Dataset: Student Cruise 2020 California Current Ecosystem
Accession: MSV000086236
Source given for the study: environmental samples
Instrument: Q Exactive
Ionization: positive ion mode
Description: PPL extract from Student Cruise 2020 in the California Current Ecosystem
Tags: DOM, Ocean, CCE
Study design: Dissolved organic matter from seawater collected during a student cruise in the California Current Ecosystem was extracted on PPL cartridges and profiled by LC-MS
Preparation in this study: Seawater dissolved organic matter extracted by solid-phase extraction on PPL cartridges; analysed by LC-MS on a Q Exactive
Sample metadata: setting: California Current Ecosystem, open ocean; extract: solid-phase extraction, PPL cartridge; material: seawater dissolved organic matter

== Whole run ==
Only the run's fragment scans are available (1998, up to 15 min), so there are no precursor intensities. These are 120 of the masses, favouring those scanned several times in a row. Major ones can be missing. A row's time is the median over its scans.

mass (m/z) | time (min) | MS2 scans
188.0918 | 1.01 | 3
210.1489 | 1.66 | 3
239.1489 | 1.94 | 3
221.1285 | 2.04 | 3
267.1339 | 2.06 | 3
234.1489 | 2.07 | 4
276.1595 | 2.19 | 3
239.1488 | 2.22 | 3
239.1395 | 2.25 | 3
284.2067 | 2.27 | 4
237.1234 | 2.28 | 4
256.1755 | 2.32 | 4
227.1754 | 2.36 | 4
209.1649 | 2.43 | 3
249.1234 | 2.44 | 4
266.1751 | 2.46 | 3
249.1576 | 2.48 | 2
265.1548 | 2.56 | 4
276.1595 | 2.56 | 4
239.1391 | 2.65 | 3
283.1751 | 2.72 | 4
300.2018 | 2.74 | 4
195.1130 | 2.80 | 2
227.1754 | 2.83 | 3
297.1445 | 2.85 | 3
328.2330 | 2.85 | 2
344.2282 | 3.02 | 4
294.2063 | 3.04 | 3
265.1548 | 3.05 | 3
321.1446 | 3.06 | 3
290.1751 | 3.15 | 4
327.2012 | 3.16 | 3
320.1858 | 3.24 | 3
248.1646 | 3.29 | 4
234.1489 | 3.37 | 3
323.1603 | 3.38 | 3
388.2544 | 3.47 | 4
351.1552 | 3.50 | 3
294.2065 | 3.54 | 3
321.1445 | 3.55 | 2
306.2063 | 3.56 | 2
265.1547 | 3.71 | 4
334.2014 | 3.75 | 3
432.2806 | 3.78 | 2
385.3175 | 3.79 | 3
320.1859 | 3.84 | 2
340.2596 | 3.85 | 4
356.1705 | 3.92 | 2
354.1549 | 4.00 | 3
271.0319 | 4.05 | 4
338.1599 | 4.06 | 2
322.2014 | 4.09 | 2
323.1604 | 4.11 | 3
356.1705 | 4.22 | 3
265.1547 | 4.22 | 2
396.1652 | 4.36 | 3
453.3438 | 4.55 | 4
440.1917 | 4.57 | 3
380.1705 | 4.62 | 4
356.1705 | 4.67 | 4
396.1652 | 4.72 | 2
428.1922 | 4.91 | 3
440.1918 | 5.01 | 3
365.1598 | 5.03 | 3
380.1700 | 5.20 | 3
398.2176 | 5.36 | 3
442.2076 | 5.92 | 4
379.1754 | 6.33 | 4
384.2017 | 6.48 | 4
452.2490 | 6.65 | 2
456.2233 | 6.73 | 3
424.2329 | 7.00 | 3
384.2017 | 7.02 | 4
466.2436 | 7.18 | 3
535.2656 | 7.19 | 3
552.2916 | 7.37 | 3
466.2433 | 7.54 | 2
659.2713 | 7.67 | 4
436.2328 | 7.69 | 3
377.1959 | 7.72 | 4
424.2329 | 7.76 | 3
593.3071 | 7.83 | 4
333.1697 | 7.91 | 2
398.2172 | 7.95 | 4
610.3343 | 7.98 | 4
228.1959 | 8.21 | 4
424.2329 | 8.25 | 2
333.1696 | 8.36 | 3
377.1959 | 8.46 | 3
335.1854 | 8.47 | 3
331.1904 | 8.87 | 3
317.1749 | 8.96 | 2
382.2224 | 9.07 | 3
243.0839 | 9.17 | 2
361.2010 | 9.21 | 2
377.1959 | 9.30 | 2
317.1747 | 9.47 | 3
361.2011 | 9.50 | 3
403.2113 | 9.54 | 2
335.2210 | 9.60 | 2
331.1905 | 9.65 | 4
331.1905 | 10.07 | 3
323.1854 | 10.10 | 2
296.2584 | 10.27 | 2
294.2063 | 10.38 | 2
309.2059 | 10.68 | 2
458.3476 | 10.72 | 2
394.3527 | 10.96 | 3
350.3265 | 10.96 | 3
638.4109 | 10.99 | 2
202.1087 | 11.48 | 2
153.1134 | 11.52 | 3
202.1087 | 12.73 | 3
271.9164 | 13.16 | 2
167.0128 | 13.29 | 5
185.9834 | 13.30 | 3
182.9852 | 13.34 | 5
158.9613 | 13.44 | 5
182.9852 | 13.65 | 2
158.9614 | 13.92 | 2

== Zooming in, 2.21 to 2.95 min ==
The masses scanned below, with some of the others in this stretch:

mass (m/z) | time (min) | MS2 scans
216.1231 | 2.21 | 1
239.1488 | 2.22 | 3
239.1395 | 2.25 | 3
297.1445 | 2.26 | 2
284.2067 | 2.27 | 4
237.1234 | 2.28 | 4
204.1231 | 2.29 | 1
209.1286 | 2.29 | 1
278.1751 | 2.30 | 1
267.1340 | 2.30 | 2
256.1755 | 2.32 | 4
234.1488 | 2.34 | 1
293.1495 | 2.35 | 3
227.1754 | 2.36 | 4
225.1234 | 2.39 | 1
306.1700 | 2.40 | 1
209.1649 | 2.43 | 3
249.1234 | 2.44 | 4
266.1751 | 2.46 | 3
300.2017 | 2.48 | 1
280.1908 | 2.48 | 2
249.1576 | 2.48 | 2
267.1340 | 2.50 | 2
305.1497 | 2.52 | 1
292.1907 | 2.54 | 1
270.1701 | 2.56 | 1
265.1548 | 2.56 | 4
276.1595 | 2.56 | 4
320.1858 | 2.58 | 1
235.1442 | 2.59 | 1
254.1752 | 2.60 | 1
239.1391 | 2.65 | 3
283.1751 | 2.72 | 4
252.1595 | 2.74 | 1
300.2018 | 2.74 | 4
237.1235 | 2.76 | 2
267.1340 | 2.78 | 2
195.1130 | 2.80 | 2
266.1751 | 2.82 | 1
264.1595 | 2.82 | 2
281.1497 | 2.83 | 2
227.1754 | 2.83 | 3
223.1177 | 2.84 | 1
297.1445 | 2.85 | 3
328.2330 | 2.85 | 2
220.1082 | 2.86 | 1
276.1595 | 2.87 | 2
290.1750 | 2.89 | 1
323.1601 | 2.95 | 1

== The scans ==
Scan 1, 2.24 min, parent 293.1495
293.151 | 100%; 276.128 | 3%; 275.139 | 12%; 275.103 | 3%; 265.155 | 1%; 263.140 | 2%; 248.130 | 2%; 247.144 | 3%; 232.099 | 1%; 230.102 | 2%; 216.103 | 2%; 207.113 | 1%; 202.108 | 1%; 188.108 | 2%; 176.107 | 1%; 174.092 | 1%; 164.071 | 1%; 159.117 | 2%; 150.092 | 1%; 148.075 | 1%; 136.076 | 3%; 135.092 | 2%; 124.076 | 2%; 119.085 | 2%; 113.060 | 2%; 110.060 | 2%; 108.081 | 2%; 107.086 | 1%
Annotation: Composition C15H21N2O4+; not identified further. Confidence 0.94.
Assigned peaks: 107.086 C8H11+; 108.081 C7H10N+; 110.060 C6H8NO+; 113.060 C6H9O2+; 119.085 C9H11+; 124.076 C7H10NO+; 135.092 C8H11N2+; 136.076 C8H10NO+; 148.075 C9H10NO+; 150.092 C9H12NO+; 159.117 C12H15+; 164.071 C9H10NO2+; 174.092 C11H12NO+; 176.107 C11H14NO+; 188.108 C12H14NO+; 202.108 C9H16NO4+ loss of C6H5N; 207.113 C11H15N2O2+ loss of C4H6O2; 216.103 C13H14NO2+ loss of C2H7NO2; 232.099 C13H14NO3+ loss of C2H7NO; 248.130 C14H18NO3+ loss of CH3NO; 263.140 C14H19N2O3+ loss of CH2O; 265.155 C14H21N2O3+ loss of CO; 275.139 C15H19N2O3+ loss of H2O; 293.151 precursor
Chance of each structure for C15H20N2O4 [M+H]+: Epiderstatin, CC1CC(C)C(O)=NC1=CC(=O)CC1CC(=O)N=C(O)C1, p=21%; Bripiodionen, CC(C)C1OC(=C2C(=O)C(CC(N)=O)N=C2O)C=CC1C, p=19%; CC12C(=O)N3CCCN4C(=O)C1(C)C1(C)C4(O)OC3C21C, p=4%; something else, p=56%

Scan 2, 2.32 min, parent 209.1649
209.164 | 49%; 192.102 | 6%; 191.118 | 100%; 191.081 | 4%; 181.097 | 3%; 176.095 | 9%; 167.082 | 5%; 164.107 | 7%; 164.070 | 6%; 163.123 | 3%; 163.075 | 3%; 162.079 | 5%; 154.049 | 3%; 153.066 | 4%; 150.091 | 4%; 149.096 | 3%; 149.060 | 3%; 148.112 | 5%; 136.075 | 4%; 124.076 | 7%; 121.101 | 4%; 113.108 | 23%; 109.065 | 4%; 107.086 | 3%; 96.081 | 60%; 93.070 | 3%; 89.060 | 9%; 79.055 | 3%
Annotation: Tentative composition C12H21N2O+.

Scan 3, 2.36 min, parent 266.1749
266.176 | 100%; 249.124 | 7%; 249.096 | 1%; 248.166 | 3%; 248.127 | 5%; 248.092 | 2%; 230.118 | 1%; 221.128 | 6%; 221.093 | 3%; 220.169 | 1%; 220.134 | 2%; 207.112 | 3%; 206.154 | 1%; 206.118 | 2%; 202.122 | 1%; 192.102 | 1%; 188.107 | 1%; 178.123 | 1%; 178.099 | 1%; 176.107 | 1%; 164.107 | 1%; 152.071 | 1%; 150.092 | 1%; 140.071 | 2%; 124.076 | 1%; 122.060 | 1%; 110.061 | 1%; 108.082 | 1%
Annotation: Tentative composition C15H24NO3+.

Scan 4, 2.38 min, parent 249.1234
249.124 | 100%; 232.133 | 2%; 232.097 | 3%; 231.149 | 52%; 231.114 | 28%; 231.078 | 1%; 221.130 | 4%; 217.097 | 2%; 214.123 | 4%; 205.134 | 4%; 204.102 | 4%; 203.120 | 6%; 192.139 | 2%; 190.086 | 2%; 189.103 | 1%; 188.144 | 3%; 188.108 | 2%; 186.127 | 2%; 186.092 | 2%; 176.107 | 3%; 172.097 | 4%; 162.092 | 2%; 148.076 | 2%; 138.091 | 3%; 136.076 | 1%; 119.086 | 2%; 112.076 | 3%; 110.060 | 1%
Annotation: Tentative composition C13H17N2O3+.

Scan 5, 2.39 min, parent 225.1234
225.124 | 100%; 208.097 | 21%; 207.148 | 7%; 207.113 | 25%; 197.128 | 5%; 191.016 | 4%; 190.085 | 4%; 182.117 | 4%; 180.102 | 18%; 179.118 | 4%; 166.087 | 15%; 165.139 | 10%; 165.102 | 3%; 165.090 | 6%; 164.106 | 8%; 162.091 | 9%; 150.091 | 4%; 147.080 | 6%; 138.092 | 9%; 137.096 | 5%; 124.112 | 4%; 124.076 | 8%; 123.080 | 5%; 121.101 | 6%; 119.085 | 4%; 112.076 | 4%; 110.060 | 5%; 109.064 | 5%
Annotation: Composition C11H17N2O3+; not identified further. Confidence 0.99.
Assigned peaks: 109.064 C7H9O+; 110.060 C6H8NO+; 112.076 C6H10NO+; 119.085 C9H11+; 121.101 C9H13+; 123.080 C8H11O+; 124.076 C7H10NO+; 124.112 C8H14N+; 137.096 C9H13O+ loss of C2H4N2O2; 138.092 C8H12NO+ loss of C3H5NO2; 150.091 C9H12NO+ loss of C2H5NO2; 162.091 C10H12NO+ loss of CH5NO2; 165.102 C9H13N2O+ loss of C2H4O2; 166.087 C9H12NO2+ loss of C2H5NO; 179.118 C10H15N2O+ loss of CH2O2; 180.102 C10H14NO2+ loss of CH3NO; 207.113 C11H15N2O2+ loss of H2O; 208.097 C11H14NO3+ loss of NH3; 225.124 precursor

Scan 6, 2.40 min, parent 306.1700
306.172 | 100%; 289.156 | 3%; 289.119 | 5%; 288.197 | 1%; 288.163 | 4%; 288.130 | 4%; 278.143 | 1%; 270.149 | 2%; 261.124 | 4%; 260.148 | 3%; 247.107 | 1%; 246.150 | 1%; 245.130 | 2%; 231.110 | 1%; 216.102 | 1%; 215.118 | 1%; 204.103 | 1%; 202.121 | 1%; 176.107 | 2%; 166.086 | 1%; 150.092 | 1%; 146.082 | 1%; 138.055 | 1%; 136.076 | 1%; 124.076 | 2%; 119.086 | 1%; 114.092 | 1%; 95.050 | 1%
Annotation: Tentative composition C17H24NO4+.

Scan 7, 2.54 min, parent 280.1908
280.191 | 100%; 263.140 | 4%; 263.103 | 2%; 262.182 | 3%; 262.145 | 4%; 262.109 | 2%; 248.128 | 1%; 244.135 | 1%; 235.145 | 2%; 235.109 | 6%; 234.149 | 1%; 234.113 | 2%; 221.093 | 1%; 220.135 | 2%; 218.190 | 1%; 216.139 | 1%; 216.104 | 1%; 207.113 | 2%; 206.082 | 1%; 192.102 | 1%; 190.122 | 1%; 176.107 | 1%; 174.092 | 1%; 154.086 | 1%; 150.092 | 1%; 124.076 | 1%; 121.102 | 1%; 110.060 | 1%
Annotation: Tentative composition C16H26NO3+.

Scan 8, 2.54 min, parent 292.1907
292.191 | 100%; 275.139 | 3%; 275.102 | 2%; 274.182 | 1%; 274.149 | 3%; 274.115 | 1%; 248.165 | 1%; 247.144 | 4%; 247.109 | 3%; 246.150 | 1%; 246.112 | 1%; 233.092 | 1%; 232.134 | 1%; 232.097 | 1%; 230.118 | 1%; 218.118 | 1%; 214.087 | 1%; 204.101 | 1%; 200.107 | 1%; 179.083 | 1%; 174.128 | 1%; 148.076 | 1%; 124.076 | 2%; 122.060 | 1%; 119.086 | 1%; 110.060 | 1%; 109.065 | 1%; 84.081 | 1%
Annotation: Tentative composition C17H26NO3+.

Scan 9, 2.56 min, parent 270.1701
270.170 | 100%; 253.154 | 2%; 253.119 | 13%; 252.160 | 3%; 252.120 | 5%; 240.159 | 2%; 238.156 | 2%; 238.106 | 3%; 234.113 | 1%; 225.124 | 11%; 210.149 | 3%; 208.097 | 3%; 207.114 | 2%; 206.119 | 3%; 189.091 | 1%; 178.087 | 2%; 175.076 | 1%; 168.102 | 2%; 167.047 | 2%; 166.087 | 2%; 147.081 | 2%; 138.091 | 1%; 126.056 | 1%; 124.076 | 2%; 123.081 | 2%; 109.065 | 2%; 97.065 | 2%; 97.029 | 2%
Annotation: Tentative composition C14H24NO4+. This spectrum alone may not be enough to confirm it.

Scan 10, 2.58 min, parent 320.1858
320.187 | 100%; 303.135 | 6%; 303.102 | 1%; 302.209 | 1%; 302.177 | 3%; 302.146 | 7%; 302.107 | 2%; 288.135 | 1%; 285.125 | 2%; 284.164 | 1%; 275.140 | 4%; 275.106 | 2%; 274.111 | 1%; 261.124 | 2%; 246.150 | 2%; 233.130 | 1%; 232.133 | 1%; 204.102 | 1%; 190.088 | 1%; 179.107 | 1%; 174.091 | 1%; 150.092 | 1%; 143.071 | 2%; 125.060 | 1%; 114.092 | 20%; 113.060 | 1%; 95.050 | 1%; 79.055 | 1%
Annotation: Likely formula C18H25NO4 ([M+H]+, ion C18H26NO4+). Confidence 0.85.
Assigned peaks: 79.055 C6H7+; 95.050 C6H7O+; 113.060 C6H9O2+; 114.092 C6H12NO+; 125.060 C7H9O2+; 143.071 C7H11O3+; 150.092 C9H12NO+; 174.091 C11H12NO+; 179.107 C11H15O2+; 190.088 C11H12NO2+; 204.102 C12H14NO2+; 232.133 C14H18NO2+ loss of C4H8O2; 246.150 C15H20NO2+ loss of C3H6O2; 284.164 C18H22NO2+ loss of 2 H2O; 302.177 C18H24NO3+ loss of H2O; 320.187 precursor

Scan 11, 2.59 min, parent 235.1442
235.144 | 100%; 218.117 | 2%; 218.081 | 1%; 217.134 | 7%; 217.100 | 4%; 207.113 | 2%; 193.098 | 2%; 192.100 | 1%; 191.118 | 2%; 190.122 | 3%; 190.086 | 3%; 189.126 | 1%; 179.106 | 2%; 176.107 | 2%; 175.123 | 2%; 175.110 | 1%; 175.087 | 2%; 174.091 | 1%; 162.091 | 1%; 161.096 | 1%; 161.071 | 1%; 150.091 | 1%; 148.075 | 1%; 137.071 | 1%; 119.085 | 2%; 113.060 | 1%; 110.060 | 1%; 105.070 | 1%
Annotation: Tentative composition C13H19N2O2+. Confidence 0.83.
Assigned peaks: 105.070 C8H9+; 110.060 C6H8NO+; 113.060 C6H9O2+; 119.085 C9H11+; 137.071 C7H9N2O+ loss of C6H10O; 150.091 C9H12NO+ loss of C4H7NO; 161.071 C9H9N2O+ loss of C4H10O; 161.096 C11H13O+ loss of C2H6N2O; 162.091 C10H12NO+ loss of C3H7NO; 175.087 C10H11N2O+ loss of C3H8O; 175.123 C11H15N2+ loss of C2H4O2; 176.107 C11H14NO+ loss of C2H5NO; 190.086 C11H12NO2+ loss of C2H7N; 191.118 C11H15N2O+ loss of C2H4O; 193.098 C10H13N2O2+ loss of C3H6; 207.113 C11H15N2O2+ loss of C2H4; 217.134 C13H17N2O+ loss of H2O; 235.144 precursor

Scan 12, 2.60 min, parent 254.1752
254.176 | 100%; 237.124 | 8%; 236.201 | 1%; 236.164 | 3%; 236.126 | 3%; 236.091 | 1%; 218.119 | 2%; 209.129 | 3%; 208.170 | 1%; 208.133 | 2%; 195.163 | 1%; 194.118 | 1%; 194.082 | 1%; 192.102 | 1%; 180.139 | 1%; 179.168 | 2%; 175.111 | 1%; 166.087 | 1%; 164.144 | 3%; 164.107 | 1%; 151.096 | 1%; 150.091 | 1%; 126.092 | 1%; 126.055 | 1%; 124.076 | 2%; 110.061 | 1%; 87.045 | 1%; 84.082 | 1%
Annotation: Tentative composition C14H24NO3+.

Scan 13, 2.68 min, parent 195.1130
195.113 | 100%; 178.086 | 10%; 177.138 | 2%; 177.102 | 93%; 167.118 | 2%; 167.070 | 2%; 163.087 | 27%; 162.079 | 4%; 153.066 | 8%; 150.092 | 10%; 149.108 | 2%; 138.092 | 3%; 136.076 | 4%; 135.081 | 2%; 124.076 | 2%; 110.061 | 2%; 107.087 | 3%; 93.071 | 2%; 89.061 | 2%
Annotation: Composition C10H15N2O2+; not identified further. Confidence 1.00.
Assigned peaks: 136.076 C8H10NO+ loss of C2H5NO; 150.092 C9H12NO+ loss of CH3NO; 153.066 C7H9N2O2+ loss of C3H6; 163.087 C9H11N2O+ loss of CH4O; 177.102 C10H13N2O+ loss of H2O; 178.086 C10H12NO2+ loss of NH3; 195.113 precursor

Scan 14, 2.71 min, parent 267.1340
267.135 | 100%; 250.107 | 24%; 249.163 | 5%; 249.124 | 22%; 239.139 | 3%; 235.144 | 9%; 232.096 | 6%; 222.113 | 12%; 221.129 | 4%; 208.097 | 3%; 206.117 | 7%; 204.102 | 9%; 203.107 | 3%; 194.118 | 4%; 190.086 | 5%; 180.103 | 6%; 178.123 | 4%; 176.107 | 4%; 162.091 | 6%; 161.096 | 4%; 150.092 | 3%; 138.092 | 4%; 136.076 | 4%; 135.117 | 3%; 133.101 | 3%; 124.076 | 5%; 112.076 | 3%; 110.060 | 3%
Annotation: Composition C13H19N2O4+; not identified further. Confidence 0.99.
Assigned peaks: 110.060 C6H8NO+; 112.076 C6H10NO+; 124.076 C7H10NO+; 133.101 C10H13+; 135.117 C10H15+; 136.076 C8H10NO+; 138.092 C8H12NO+; 150.092 C9H12NO+; 161.096 C11H13O+; 162.091 C10H12NO+; 176.107 C11H14NO+ loss of C2H5NO3; 178.123 C11H16NO+ loss of C2H3NO3; 180.103 C10H14NO2+ loss of C3H5NO2; 190.086 C11H12NO2+ loss of C2H7NO2; 194.118 C11H16NO2+ loss of C2H3NO2; 204.102 C12H14NO2+ loss of CH5NO2; 206.117 C12H16NO2+ loss of CH3NO2; 208.097 C11H14NO3+ loss of C2H5NO; 221.129 C12H17N2O2+ loss of CH2O2; 222.113 C12H16NO3+ loss of CH3NO; 239.139 C12H19N2O3+ loss of CO; 249.124 C13H17N2O3+ loss of H2O; 267.135 precursor

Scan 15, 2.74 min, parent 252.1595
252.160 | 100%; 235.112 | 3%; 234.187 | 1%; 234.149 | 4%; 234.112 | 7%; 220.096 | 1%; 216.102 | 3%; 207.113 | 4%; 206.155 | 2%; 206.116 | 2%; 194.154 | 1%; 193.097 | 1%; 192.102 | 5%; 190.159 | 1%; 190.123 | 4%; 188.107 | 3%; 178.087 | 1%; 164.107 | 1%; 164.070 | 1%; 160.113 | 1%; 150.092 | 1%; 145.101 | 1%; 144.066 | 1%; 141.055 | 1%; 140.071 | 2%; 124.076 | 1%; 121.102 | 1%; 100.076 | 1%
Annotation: Tentative composition C14H22NO3+. Confidence 0.88.
Assigned peaks: 100.076 C5H10NO+; 121.102 C9H13+; 124.076 C7H10NO+; 140.071 C7H10NO2+; 141.055 C7H9O3+; 144.066 C6H10NO3+; 145.101 C11H13+; 150.092 C9H12NO+; 160.113 C11H14N+ loss of C3H8O3; 164.070 C9H10NO2+ loss of C5H12O; 164.107 C10H14NO+ loss of C4H8O2; 178.087 C10H12NO2+ loss of C4H10O; 188.107 C12H14NO+; 190.123 C12H16NO+ loss of C2H6O2; 190.159 C13H20N+ loss of CH2O3; 192.102 C11H14NO2+ loss of C3H8O; 194.154 C12H20NO+ loss of C2H2O2; 206.155 C13H20NO+ loss of CH2O2; 234.149 C14H20NO2+ loss of H2O; 252.160 precursor

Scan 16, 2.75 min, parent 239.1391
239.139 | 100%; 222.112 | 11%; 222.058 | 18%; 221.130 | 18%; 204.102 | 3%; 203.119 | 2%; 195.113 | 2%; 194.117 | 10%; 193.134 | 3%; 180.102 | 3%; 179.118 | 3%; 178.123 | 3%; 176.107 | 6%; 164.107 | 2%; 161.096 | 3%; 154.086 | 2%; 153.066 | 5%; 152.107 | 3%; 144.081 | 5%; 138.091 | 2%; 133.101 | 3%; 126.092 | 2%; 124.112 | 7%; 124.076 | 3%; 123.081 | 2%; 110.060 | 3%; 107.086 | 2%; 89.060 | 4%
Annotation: Composition C12H19N2O3+; not identified further. Confidence 0.99.
Assigned peaks: 107.086 C8H11+; 110.060 C6H8NO+; 123.081 C8H11O+; 124.076 C7H10NO+; 124.112 C8H14N+; 126.092 C7H12NO+; 133.101 C10H13+; 138.091 C8H12NO+; 144.081 C10H10N+; 152.107 C9H14NO+ loss of C3H5NO2; 153.066 C7H9N2O2+ loss of C5H10O; 154.086 C8H12NO2+ loss of C4H7NO; 161.096 C11H13O+ loss of CH6N2O2; 164.107 C10H14NO+ loss of C2H5NO2; 176.107 C11H14NO+ loss of CH5NO2; 178.123 C11H16NO+ loss of CH3NO2; 179.118 C10H15N2O+ loss of C2H4O2; 180.102 C10H14NO2+ loss of C2H5NO; 193.134 C11H17N2O+ loss of CH2O2; 194.117 C11H16NO2+ loss of CH3NO; 195.113 C10H15N2O2+ loss of C2H4O; 203.119 C12H15N2O+ loss of 2 H2O; 204.102 C12H14NO2+ loss of H2O + NH3; 221.130 C12H17N2O2+ loss of H2O; 222.112 C12H16NO3+ loss of NH3; 239.139 precursor

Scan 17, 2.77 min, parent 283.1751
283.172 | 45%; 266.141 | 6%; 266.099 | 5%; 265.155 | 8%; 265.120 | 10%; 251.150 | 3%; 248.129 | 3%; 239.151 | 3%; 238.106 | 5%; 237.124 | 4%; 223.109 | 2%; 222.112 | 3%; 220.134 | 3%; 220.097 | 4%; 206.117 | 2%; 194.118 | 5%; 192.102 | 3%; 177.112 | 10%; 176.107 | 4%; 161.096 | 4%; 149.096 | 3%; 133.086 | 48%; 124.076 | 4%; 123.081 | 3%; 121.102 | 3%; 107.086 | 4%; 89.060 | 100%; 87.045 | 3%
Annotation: [M+H]+ of C12H26O7, probably Hexaethylene glycol, OCCOCCOCCOCCOCCOCCO. Confidence 0.81. Class: Organooxygen compounds.
Assigned peaks: 89.060 C4H9O2+ (*CCOCCO); 133.086 C6H13O3+ (*CCOCCOCCO); 177.112 C8H17O4+ (*CCOCCOCCOCCO)
Chance of each structure for C12H26O7 [M+H]+: Hexaethylene glycol, OCCOCCOCCOCCOCCOCCO, p=81%; something else, p=19%

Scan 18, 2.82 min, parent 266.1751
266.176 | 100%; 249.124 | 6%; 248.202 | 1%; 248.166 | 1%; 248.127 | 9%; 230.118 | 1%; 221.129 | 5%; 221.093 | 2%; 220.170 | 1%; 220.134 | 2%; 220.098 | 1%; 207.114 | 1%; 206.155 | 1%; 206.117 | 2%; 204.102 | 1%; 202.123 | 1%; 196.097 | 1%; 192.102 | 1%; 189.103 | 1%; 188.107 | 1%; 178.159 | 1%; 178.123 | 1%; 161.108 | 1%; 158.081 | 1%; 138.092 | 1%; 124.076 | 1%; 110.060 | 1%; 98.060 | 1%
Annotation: Tentative composition C15H24NO3+.

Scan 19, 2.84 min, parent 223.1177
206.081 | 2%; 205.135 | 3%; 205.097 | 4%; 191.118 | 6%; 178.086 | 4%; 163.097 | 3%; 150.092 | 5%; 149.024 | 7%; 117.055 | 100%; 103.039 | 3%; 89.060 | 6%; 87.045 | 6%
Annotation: Likely formula C9H18O6 ([M+H]+, ion C9H19O6+). Confidence 0.97. Class: Carboxylic acids and derivatives.
Assigned peaks: 87.045 C4H7O2+; 89.060 C4H9O2+; 117.055 C5H9O3+
Chance of each structure for C9H18O6 [M+H]+: methyl 2-[2-[2-(2-hydroxyethoxy)ethoxy]ethoxy]acetate, COC(=O)COCCOCCOCCO, p=22%; 2-[2-(2-hydroxyethoxy)ethoxy]ethyl 2-methoxyacetate, COCC(=O)OCCOCCOCCO, p=12%; something else, p=66%

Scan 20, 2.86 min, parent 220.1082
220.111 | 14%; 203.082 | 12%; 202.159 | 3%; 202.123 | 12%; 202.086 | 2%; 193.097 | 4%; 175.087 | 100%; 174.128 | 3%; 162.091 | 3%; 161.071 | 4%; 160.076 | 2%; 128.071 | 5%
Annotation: Likely formula C11H13N3O2 ([M+H]+, ion C11H14N3O2+). Confidence 0.71.
Assigned peaks: 128.071 C6H10NO2+ loss of C5H4N2; 175.087 C10H11N2O+ loss of CH3NO; 203.082 C11H11N2O2+ loss of NH3; 220.111 precursor

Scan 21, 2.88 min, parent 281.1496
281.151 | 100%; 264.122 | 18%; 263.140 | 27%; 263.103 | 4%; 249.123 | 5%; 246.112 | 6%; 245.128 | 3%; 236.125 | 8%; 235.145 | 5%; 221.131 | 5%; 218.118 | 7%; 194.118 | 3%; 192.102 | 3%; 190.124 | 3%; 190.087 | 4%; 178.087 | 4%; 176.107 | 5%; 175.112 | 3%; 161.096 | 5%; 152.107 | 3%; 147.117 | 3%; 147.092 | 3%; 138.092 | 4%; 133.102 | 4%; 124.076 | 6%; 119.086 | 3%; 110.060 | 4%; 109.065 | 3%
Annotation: Tentative composition C14H21N2O4+. Confidence 0.89.
Assigned peaks: 109.065 C7H9O+; 110.060 C6H8NO+; 119.086 C9H11+; 124.076 C7H10NO+; 133.102 C10H13+; 138.092 C8H12NO+; 147.092 C9H11N2+; 147.117 C11H15+; 152.107 C9H14NO+; 161.096 C11H13O+; 175.112 C12H15O+; 176.107 C11H14NO+; 178.087 C10H12NO2+; 190.087 C11H12NO2+ loss of C3H9NO2; 190.124 C12H16NO+ loss of C2H5NO3; 192.102 C11H14NO2+ loss of C3H7NO2; 194.118 C11H16NO2+ loss of C3H5NO2; 218.118 C13H16NO2+ loss of CH5NO2; 235.145 C13H19N2O2+ loss of CH2O2; 263.140 C14H19N2O3+ loss of H2O; 281.151 precursor

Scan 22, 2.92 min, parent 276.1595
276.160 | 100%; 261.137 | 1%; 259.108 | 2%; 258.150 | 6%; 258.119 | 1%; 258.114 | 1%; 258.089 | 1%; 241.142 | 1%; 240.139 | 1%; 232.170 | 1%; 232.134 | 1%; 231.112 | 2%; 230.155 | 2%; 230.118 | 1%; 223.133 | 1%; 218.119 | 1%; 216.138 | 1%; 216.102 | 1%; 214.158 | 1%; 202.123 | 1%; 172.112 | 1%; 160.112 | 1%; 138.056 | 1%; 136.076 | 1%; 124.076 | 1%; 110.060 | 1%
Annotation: Likely formula C16H21NO3 ([M+H]+, ion C16H22NO3+). Confidence 0.74.
Assigned peaks: 110.060 C6H8NO+; 124.076 C7H10NO+; 136.076 C8H10NO+; 138.056 C7H8NO2+; 160.112 C11H14N+; 172.112 C12H14N+; 202.123 C13H16NO+ loss of C3H6O2; 216.102 C13H14NO2+ loss of C3H8O; 216.138 C14H18NO+ loss of C2H4O2; 218.119 C13H16NO2+ loss of C3H6O; 223.133 C13H19O3+ loss of C3H3N; 230.118 C14H16NO2+ loss of C2H6O; 230.155 C15H20NO+ loss of CH2O2; 232.134 C14H18NO2+ loss of C2H4O; 232.170 C15H22NO+ loss of CO2; 240.139 C16H18NO+ loss of 2 H2O; 258.150 C16H20NO2+ loss of H2O; 276.160 precursor
Chance of each structure for C16H21NO3 [M+H]+: Annotine, CC12CC34C5CCCN3CC=CC4(O)C1CC5OC2=O, p=6%; O=C1CC2=C(CCCN3CCC4=CCC(O)CC423)CO1, p=6%; Annotinine, CC1CC23C4CCCN2CC2OC2C13C1CC4OC1=O, p=5%; CCCC12C3CCCN1C=CC(=O)C2C1CC3OC1=O, p=3%; something else, p=80%

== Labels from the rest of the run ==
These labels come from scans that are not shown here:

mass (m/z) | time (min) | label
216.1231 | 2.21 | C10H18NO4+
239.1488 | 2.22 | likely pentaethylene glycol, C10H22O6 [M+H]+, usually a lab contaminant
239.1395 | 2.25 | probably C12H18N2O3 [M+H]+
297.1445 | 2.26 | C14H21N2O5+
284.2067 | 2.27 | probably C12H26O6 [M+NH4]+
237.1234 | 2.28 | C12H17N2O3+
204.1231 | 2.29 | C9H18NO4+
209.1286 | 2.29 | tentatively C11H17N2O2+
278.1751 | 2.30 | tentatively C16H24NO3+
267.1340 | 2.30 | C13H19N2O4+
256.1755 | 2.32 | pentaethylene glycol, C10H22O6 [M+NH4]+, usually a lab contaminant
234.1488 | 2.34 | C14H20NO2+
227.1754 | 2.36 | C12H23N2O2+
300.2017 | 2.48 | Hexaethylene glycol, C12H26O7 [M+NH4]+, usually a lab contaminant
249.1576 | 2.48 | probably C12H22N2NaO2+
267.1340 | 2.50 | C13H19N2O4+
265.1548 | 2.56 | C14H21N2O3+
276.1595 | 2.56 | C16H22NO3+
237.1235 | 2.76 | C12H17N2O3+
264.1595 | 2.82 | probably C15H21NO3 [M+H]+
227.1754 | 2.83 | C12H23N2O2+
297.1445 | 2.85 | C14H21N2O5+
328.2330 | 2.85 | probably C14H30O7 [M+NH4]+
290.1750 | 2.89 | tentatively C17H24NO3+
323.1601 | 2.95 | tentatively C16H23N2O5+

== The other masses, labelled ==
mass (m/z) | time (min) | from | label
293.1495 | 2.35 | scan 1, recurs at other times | C15H21N2O4+ (perhaps background, or a peak's tail)
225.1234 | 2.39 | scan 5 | C11H17N2O3+
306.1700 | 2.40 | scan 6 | tentatively C17H24NO4+
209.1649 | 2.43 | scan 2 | tentatively C12H21N2O+
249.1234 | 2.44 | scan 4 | tentatively C13H17N2O3+
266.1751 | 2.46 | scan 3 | tentatively C15H24NO3+
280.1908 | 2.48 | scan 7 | tentatively C16H26NO3+
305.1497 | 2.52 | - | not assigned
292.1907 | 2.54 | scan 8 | tentatively C17H26NO3+
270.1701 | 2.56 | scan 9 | tentatively C14H24NO4+
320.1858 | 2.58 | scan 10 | probably C18H25NO4 [M+H]+
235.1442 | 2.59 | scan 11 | tentatively C13H19N2O2+
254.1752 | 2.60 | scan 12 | tentatively C14H24NO3+
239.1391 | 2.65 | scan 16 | C12H19N2O3+
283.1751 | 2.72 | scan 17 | likely Hexaethylene glycol, C12H26O7 [M+H]+, usually a lab contaminant
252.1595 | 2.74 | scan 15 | tentatively C14H22NO3+
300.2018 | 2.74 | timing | probably [M+NH4]+ of the molecule that gives 283.1751 (likely Hexaethylene glycol), usually a lab contaminant
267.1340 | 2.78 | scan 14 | C13H19N2O4+
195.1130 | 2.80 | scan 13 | C10H15N2O2+
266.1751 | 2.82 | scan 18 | tentatively C15H24NO3+
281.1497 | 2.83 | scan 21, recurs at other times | tentatively C14H21N2O4+ (perhaps background, or a peak's tail)
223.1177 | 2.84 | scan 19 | probably C9H18O6 [M+H]+
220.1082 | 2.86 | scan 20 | probably C11H13N3O2 [M+H]+
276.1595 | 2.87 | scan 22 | probably C16H21NO3 [M+H]+

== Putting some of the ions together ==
- At 2.72 min, 2 masses probably come from one molecule, likely Hexaethylene glycol (C12H26O7), usually a lab contaminant: 283.1751 [M+H]+ and 300.2018 [M+NH4]+.